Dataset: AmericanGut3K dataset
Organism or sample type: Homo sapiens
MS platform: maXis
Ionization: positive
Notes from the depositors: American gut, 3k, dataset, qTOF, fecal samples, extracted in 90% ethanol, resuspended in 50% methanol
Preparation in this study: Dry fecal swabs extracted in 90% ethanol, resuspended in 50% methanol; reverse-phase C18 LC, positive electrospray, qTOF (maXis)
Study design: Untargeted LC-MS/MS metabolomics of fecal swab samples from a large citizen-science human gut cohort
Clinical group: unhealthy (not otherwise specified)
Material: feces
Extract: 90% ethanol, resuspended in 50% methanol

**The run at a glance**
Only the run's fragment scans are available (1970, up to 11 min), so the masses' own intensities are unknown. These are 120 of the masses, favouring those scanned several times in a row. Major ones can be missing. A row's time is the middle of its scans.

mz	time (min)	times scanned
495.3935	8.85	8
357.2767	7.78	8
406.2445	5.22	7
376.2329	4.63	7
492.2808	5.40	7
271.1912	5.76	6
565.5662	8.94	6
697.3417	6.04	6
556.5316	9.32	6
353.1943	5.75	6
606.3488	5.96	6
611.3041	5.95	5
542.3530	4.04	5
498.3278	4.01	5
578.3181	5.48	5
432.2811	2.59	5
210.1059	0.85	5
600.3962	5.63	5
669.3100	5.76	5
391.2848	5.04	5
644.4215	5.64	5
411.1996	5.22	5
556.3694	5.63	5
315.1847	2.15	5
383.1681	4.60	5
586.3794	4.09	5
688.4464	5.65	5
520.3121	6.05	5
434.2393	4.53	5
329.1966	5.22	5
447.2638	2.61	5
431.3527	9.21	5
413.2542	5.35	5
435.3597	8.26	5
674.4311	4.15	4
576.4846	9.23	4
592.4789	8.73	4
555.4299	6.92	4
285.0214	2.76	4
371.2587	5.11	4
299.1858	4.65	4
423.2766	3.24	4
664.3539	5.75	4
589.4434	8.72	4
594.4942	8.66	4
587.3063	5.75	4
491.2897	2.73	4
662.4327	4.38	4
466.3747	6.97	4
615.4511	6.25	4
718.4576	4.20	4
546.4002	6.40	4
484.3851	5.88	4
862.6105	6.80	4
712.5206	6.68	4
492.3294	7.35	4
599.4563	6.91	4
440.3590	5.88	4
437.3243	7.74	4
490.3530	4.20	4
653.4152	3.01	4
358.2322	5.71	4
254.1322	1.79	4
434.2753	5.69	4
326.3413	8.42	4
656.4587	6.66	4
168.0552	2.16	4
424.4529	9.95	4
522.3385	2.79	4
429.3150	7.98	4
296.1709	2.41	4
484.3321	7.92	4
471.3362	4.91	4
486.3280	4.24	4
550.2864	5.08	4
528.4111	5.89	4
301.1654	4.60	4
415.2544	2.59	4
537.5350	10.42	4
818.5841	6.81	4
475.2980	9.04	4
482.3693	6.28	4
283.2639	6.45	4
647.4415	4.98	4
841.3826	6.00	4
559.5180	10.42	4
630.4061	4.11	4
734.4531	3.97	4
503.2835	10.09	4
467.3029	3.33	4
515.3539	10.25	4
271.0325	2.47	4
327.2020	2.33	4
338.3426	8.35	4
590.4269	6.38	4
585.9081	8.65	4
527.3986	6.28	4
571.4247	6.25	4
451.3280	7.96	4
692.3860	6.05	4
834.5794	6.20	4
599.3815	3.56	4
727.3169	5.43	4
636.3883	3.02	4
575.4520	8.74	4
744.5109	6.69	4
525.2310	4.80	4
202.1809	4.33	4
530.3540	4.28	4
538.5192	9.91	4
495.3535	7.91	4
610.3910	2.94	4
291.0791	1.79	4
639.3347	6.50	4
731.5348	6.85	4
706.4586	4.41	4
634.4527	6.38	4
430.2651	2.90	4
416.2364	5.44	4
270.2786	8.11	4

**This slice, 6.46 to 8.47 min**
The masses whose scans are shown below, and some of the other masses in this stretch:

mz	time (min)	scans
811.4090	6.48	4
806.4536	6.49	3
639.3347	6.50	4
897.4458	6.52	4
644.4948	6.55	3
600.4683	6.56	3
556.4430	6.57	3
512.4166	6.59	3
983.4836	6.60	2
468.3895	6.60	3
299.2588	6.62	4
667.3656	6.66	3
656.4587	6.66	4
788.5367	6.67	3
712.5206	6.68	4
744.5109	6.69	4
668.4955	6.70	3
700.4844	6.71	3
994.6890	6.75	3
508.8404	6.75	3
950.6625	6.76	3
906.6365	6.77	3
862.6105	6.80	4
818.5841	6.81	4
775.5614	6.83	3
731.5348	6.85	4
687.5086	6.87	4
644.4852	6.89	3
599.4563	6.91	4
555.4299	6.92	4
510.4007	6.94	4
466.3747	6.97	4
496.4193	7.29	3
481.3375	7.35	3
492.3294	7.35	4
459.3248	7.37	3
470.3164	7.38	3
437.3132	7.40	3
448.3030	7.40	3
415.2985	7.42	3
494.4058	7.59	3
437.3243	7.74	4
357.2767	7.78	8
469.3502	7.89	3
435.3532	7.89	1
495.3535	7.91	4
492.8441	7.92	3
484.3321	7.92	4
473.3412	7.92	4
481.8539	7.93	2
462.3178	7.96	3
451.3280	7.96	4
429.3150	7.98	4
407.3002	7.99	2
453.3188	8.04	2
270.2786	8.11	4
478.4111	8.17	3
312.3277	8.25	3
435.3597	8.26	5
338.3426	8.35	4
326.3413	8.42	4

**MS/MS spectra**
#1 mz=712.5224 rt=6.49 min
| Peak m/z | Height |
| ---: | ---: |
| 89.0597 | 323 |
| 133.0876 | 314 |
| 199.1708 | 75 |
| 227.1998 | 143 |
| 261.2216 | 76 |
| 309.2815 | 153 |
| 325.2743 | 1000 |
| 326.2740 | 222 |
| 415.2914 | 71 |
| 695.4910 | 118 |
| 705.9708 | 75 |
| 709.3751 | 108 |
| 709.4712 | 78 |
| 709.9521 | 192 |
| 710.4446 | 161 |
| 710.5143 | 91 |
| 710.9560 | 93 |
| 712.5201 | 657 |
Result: Low-mass fragments fit 89.0597 C4H9O2+. Formula: undetermined. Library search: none.

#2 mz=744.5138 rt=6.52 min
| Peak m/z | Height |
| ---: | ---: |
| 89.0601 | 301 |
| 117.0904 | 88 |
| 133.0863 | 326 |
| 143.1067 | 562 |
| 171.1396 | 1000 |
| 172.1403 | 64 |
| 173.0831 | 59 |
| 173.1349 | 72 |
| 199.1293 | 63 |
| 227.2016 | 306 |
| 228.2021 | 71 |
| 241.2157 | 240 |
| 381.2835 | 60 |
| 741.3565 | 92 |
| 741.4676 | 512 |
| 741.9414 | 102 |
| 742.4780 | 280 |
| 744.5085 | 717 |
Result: The ion is C36H74NO14+. A better scan would help confirm this.

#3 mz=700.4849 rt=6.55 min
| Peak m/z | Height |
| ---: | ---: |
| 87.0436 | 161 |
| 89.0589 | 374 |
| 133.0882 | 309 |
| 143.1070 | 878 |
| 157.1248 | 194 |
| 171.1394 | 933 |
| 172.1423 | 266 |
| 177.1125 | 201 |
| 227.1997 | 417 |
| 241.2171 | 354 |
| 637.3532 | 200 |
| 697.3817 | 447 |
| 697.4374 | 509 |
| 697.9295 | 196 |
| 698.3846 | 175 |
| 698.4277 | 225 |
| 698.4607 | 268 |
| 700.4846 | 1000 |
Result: Best ion formula, uncertain: C34H70NO13+.

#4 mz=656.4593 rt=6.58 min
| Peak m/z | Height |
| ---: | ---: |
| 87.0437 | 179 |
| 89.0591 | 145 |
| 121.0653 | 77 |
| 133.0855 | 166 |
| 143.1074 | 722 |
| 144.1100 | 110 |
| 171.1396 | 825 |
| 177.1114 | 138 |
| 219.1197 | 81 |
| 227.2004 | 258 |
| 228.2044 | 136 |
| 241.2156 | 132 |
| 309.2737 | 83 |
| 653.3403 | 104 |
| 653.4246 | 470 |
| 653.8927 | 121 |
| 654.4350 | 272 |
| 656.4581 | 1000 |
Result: The ion is C32H66NO12+.

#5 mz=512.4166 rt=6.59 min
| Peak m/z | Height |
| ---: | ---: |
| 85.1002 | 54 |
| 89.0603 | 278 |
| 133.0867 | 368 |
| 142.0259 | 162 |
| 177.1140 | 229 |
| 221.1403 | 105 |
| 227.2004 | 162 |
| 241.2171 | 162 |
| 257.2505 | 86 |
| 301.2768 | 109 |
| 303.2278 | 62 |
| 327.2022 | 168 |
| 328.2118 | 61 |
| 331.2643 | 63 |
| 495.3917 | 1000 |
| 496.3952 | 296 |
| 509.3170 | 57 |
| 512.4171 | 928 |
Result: Best ion formula, uncertain: C26H58NO8+. A better scan would help confirm this.

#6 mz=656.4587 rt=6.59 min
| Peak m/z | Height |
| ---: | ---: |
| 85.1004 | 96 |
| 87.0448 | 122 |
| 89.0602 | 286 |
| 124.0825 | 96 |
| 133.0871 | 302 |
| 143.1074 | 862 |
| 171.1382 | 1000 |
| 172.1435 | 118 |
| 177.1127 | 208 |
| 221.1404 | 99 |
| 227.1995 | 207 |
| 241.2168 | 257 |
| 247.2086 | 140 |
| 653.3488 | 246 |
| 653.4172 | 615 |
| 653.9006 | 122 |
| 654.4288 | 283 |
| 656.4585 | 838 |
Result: [M+NH4]+ of C32H62O12; a weak lead is CCCCCCCC(=O)OCCOCCOCCOCCOCCOCCOCCOCCOCCOC(=O)CCCCC or something close to it.

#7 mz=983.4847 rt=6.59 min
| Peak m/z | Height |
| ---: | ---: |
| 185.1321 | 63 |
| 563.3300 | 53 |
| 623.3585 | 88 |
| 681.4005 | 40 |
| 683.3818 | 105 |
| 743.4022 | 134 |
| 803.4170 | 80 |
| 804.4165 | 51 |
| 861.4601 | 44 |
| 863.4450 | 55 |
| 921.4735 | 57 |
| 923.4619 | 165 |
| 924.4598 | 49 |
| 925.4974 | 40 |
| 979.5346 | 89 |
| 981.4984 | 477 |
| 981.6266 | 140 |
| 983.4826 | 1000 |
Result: Best ion formula, uncertain: C47H76NaO20+. A better scan would help confirm this.

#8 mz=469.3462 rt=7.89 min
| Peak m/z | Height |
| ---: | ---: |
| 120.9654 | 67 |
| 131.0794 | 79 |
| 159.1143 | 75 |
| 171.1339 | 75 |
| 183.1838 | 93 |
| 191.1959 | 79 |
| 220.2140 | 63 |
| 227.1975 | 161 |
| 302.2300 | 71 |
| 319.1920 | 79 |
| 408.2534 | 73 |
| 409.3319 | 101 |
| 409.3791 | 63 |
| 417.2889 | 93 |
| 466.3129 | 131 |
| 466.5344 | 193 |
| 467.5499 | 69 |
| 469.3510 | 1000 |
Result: Formula: undetermined. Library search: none.

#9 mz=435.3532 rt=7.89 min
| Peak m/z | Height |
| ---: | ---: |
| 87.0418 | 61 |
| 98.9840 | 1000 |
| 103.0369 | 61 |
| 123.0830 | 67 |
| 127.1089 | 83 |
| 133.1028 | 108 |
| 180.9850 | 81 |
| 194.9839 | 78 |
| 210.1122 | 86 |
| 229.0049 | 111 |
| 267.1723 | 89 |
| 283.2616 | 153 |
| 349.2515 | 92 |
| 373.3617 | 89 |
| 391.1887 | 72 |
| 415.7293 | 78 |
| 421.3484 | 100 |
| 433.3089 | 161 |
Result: [M+Na]+ of C24H48N2O3; a weak lead is 2-amino-6-(octadecanoylamino)hexanoic acid, CCCCCCCCCCCCCCCCCC(=O)NCCCCC(N)C(=O)O or something close to it. A better scan would help confirm this.
Annotated peaks:
  283.2616 = C18H35O2+

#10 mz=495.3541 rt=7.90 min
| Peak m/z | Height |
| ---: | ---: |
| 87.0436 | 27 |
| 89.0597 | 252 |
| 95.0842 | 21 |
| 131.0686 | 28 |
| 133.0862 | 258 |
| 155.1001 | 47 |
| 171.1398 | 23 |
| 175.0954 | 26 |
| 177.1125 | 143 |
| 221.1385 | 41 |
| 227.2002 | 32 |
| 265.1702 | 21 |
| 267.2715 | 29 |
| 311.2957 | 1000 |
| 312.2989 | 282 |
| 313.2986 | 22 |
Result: Best ion formula, uncertain: C24H52N2O6P+. A better scan would help confirm this.
Annotated peaks:
  311.2957 = C20H39O2+

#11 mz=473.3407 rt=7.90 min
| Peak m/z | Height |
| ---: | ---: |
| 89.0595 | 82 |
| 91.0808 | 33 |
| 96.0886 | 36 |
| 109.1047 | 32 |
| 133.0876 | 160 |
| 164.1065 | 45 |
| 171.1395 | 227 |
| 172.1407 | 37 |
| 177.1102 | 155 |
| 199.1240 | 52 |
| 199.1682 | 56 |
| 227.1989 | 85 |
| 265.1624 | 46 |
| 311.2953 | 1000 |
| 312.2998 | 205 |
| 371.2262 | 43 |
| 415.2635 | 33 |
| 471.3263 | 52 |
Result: Low-mass fragments fit 89.0595 C4H9O2+. Formula candidates: C25H49N2O4S+, score 0.11. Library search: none.

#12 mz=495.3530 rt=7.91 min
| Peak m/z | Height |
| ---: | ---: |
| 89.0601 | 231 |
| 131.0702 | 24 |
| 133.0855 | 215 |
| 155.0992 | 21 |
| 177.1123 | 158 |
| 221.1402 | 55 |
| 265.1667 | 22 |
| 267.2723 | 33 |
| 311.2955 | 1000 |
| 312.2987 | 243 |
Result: Best ion formula, uncertain: C24H52N2O6P+. A better scan would help confirm this.
Annotated peaks:
  311.2955 = C20H39O2+

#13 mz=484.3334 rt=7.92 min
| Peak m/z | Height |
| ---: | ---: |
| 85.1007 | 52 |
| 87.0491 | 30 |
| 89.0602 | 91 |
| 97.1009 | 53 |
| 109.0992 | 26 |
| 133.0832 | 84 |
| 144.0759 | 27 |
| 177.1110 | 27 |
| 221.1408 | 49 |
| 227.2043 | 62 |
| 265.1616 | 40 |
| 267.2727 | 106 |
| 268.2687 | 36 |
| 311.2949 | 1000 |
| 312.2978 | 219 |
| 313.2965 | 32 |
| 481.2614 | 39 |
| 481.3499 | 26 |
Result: Low-mass fragments fit 97.1009 C7H13+, 89.0602 C4H9O2+, 85.1007 C6H13+. Formula: undetermined. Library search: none.

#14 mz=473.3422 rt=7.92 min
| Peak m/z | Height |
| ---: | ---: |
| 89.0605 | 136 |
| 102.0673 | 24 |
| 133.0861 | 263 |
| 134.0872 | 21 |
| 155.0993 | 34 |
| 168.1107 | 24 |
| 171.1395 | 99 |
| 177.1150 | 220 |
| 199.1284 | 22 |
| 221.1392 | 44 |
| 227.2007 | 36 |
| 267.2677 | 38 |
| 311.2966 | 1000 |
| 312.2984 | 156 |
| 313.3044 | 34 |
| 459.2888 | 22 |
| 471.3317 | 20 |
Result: Low-mass fragments fit 89.0605 C4H9O2+. Formula: undetermined. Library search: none.

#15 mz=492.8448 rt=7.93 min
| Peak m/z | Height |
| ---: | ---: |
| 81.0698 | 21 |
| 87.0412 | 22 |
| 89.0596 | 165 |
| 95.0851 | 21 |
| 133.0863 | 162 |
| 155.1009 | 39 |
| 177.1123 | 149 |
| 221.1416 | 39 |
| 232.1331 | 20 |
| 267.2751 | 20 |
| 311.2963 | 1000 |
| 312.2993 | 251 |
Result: Low-mass fragments fit 89.0596 C4H9O2+. Formula: undetermined. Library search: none.

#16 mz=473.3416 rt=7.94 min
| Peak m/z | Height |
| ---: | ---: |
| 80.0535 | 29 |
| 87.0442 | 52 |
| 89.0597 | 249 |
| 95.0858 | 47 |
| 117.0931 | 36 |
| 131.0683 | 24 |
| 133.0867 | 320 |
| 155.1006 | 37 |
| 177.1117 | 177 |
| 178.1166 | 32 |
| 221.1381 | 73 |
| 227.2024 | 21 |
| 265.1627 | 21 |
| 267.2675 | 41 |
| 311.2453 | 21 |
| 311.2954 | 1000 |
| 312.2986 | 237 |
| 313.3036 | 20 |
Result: Low-mass fragments fit 89.0597 C4H9O2+, 87.0442 C4H7O2+. Formula: undetermined. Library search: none.

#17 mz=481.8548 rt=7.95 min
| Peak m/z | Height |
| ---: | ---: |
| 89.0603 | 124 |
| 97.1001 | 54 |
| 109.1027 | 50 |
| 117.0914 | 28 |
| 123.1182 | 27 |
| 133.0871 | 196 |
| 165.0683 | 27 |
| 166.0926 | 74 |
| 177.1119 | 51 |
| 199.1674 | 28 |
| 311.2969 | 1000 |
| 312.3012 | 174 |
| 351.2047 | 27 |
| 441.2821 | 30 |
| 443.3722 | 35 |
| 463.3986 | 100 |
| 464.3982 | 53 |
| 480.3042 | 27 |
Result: Low-mass fragments fit 97.1001 C7H13+, 89.0603 C4H9O2+. Formula: undetermined. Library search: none.

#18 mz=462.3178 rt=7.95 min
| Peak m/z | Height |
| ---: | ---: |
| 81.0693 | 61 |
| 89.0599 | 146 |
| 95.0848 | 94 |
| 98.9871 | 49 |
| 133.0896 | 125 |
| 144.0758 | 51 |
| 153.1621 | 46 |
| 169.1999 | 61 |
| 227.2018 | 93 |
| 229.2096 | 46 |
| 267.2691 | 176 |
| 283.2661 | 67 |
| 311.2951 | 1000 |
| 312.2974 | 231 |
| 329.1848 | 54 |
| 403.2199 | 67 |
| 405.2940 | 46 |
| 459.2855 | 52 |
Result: Best ion formula, uncertain: C27H44NO5+. A better scan would help confirm this.
Chance of each structure for C27H40O5 [M+NH4]+:
  0.10 CC1CCC2(OC1)OC1CC3C4CCC5CC(O)CCC5(C)C4C(=O)C(=O)C3(C)C1C2C
  0.07 CC1COC2(OC3CC4C5CCC6CC(O)CCC6(C)C5CC(=O)C4(C)C3C2C)C(=O)C1
  0.06 Nummularogenin, CC1CCC2(OC1)OC1CC3C4CCC5CC(O)C(=O)CC5(C)C4CC(=O)C3(C)C1C2C
  0.77 something else
Annotated peaks:
  81.0693 = C6H9+
  95.0848 = C7H11+
  267.2691 = C18H35O+
  311.2951 = C20H39O2+

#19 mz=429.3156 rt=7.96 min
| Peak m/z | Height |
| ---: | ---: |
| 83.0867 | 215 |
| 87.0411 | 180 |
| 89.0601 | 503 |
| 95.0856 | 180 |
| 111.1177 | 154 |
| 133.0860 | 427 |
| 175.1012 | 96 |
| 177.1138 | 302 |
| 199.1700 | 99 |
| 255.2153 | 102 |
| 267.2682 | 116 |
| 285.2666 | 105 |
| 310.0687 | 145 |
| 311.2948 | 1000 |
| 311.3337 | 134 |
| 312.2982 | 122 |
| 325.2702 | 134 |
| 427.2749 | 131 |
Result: Low-mass fragments fit 95.0856 C7H11+, 89.0601 C4H9O2+. Formula: undetermined. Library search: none.

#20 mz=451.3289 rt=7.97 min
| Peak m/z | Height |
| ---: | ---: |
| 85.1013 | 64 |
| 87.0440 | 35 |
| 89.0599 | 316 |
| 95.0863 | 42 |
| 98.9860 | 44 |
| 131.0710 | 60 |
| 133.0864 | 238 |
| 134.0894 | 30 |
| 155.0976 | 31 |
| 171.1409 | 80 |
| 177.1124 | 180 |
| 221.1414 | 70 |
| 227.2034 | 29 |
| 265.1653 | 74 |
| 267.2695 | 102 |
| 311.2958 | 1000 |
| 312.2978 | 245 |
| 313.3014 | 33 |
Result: Appears at about the same time as scan 9, and the two masses fit one molecule, C24H48N2O3, as [M+Na]+ there and [M+K]+ here. From this scan alone: Low-mass fragments fit 131.0710 C6H11O3+, 89.0599 C4H9O2+, 85.1013 C6H13+. Formula: undetermined. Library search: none.

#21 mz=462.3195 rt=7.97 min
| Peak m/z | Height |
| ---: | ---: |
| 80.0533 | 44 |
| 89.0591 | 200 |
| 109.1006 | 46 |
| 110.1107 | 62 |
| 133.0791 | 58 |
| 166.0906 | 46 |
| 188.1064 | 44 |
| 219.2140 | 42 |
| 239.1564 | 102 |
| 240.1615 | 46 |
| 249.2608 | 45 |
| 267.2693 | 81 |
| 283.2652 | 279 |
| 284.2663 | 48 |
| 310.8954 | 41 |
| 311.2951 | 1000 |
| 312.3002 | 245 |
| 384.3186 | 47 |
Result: Best ion formula, uncertain: C27H44NO5+. A better scan would help confirm this.
Chance of each structure for C27H40O5 [M+NH4]+:
  0.11 Nummularogenin, CC1CCC2(OC1)OC1CC3C4CCC5CC(O)C(=O)CC5(C)C4CC(=O)C3(C)C1C2C
  0.08 CC1CCC2(OC1)OC1CC3C4CCC5CC(O)CCC5(C)C4C(=O)C(=O)C3(C)C1C2C
  0.07 CC1COC2(OC3CC4C5CCC6CC(O)CCC6(C)C5CC(=O)C4(C)C3C2C)C(=O)C1
  0.06 Kammogenin, CC1CCC2(OC1)OC1CC3C4CC=C5CC(O)C(O)CC5(C)C4CC(=O)C3(C)C1C2C
  0.04 CC1CCC2(OC1)OC1CC3C4CCC5=CC(O)C(O)CC5(C)C4CC(=O)C3(C)C1C2C
  0.64 something else
Annotated peaks:
  109.1006 = C8H13+
  188.1064 = C12H14NO+
  267.2693 = C18H35O+
  311.2951 = C20H39O2+

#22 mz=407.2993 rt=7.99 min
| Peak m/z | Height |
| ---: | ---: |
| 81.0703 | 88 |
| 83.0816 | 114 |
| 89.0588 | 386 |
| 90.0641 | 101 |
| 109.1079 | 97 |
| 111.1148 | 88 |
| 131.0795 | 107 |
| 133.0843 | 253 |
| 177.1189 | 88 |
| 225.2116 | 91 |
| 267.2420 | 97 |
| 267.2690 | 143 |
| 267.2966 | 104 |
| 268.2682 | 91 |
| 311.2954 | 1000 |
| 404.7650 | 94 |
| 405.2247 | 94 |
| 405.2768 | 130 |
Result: Best ion formula, uncertain: C21H43O7+. A better scan would help confirm this.
Annotated peaks:
  81.0703 = C6H9+
  89.0588 = C4H9O2+
  267.2690 = C18H35O+
  311.2954 = C20H39O2+

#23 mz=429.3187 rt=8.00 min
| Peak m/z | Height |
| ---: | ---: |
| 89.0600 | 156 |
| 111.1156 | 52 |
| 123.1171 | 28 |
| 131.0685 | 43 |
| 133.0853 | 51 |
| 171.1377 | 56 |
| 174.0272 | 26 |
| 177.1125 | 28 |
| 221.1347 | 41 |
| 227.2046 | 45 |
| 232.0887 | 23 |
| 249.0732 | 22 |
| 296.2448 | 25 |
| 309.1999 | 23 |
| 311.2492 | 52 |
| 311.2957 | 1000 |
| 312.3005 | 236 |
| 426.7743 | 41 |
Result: Best ion formula, uncertain: C24H45O6+. A better scan would help confirm this.
Annotated peaks:
  111.1156 = C8H15+
  171.1377 = C10H19O2+
  311.2957 = C20H39O2+

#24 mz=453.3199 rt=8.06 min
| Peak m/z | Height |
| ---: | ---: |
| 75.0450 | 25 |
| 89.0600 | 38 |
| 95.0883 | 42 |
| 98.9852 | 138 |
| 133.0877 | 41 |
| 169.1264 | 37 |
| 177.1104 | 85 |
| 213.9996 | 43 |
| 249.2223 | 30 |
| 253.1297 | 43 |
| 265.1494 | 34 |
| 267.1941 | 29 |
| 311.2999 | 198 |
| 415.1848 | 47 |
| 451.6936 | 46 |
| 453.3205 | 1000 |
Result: Best ion formula, uncertain: C26H45O6+. A better scan would help confirm this.

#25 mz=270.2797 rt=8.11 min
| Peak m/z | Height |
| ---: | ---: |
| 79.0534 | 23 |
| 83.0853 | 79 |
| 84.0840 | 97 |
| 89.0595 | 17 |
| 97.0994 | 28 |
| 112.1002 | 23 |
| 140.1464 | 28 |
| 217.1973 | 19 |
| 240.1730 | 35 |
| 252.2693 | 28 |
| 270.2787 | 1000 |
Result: Best ion formula, uncertain: C17H36NO+. A better scan would help confirm this.

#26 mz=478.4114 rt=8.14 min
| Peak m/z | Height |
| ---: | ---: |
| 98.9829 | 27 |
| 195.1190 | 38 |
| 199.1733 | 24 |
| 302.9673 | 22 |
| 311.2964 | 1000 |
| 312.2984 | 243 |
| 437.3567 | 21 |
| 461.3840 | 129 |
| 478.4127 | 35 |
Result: The ion is C26H56NO6+. Some main peaks are unassigned, so the spectrum may be mixed.

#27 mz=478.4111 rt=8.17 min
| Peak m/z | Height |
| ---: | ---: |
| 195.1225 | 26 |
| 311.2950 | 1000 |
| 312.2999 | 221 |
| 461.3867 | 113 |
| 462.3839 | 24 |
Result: The ion is C26H56NO6+. Some main peaks are unassigned, so the spectrum may be mixed.

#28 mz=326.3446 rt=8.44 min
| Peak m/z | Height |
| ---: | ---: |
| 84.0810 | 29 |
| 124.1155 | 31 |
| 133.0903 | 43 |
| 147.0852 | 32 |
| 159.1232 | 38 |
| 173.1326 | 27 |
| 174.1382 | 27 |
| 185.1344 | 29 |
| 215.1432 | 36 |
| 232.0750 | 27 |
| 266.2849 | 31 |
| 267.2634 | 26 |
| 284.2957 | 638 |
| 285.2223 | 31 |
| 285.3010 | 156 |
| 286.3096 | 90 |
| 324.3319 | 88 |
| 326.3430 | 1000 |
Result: Likely formula C21H43NO ([M+H]+, ion C21H44NO+). Likely class: Fatty Acyls.
Chance of each structure for C21H43NO [M+H]+:
  0.13 N-propan-2-yloctadecanamide, CCCCCCCCCCCCCCCCCC(=O)NC(C)C
  0.87 something else
Annotated peaks:
  84.0810 = C5H10N+
  266.2849 = C18H36N+
  284.2957 = C18H38NO+
  286.3096 = C18H40NO+
  326.3430 = C21H44NO+ (precursor)

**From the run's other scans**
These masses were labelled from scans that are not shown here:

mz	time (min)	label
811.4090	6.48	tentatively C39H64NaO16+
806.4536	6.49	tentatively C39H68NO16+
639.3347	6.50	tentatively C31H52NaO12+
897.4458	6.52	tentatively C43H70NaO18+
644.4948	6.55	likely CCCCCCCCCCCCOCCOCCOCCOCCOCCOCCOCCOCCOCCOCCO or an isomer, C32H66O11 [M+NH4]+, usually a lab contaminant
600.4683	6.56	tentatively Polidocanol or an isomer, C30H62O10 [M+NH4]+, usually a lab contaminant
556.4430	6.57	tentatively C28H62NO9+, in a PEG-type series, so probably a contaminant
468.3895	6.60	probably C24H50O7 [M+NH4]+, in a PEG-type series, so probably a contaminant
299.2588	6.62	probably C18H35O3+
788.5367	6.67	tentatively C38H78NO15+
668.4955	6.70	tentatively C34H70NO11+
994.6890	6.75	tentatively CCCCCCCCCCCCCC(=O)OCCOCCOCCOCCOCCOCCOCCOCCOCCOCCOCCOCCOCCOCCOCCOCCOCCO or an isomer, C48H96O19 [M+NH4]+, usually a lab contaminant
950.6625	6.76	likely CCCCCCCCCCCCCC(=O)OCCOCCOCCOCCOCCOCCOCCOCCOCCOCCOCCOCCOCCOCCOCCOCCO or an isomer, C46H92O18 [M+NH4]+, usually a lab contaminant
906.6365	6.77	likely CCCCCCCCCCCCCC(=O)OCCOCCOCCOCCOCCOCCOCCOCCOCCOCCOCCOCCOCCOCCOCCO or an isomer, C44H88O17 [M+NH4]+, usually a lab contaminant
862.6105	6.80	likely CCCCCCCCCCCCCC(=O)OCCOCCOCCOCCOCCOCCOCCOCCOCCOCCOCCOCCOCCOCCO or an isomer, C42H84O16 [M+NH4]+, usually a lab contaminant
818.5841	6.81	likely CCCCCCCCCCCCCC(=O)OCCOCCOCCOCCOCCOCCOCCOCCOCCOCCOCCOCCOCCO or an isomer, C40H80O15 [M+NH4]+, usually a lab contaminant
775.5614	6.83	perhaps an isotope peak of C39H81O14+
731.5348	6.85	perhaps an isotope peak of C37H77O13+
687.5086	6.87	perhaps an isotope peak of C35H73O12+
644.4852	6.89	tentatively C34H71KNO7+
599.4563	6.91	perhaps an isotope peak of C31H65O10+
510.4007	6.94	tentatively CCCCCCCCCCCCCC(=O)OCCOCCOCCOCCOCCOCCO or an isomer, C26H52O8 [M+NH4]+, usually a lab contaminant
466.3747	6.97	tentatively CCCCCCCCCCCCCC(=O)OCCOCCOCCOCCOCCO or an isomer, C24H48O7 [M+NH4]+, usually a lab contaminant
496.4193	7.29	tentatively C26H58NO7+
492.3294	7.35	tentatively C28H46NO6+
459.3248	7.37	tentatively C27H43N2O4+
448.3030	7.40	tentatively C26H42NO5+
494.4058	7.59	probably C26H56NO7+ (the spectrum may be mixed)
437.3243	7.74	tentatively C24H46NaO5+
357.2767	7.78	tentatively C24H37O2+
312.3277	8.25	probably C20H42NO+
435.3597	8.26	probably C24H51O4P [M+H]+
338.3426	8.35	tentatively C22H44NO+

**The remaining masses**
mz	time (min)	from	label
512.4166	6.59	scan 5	tentatively C26H58NO8+, in a PEG-type series, so probably a contaminant
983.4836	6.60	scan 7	tentatively C47H76NaO20+
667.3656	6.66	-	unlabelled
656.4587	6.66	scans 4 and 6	tentatively CCCCCCCC(=O)OCCOCCOCCOCCOCCOCCOCCOCCOCCOC(=O)CCCCC or an isomer, C32H62O12 [M+NH4]+, usually a lab contaminant
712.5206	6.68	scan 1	unlabelled
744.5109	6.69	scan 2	probably C36H74NO14+
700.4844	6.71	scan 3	tentatively C34H70NO13+
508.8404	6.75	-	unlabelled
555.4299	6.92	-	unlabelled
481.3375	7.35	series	probably an ethoxylated polymer, one of a series with steps of C2H4O
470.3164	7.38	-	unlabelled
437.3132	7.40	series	probably an ethoxylated polymer, one of a series with steps of C2H4O
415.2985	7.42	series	probably an ethoxylated polymer, one of a series with steps of C2H4O
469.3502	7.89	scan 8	unlabelled
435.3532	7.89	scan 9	tentatively 2-amino-6-(octadecanoylamino)hexanoic acid or an isomer, C24H48N2O3 [M+Na]+
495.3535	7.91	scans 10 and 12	tentatively C24H52N2O6P+
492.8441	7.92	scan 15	unlabelled
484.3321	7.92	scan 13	unlabelled
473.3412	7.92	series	probably an ethoxylated polymer, one of a series with steps of C2H4O
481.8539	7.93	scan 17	unlabelled
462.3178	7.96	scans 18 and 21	tentatively C27H44NO5+
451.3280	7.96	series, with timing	probably [M+K]+ of the molecule that gives 435.3532 (tentatively 2-amino-6-(octadecanoylamino)hexanoic acid or an isomer)
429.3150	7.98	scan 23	tentatively C24H45O6+, in a PEG-type series, so probably a contaminant
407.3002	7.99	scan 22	tentatively C21H43O7+, in a PEG-type series, so probably a contaminant
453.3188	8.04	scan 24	tentatively C26H45O6+
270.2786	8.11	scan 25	tentatively C17H36NO+
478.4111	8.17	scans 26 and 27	probably C26H56NO6+ (the spectrum may be mixed)
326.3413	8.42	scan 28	probably C21H43NO [M+H]+

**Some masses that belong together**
- At 7.89 min, 2 masses probably come from one molecule, tentatively 2-amino-6-(octadecanoylamino)hexanoic acid or an isomer (C24H48N2O3): 435.3532 [M+Na]+ and 451.3280 [M+K]+.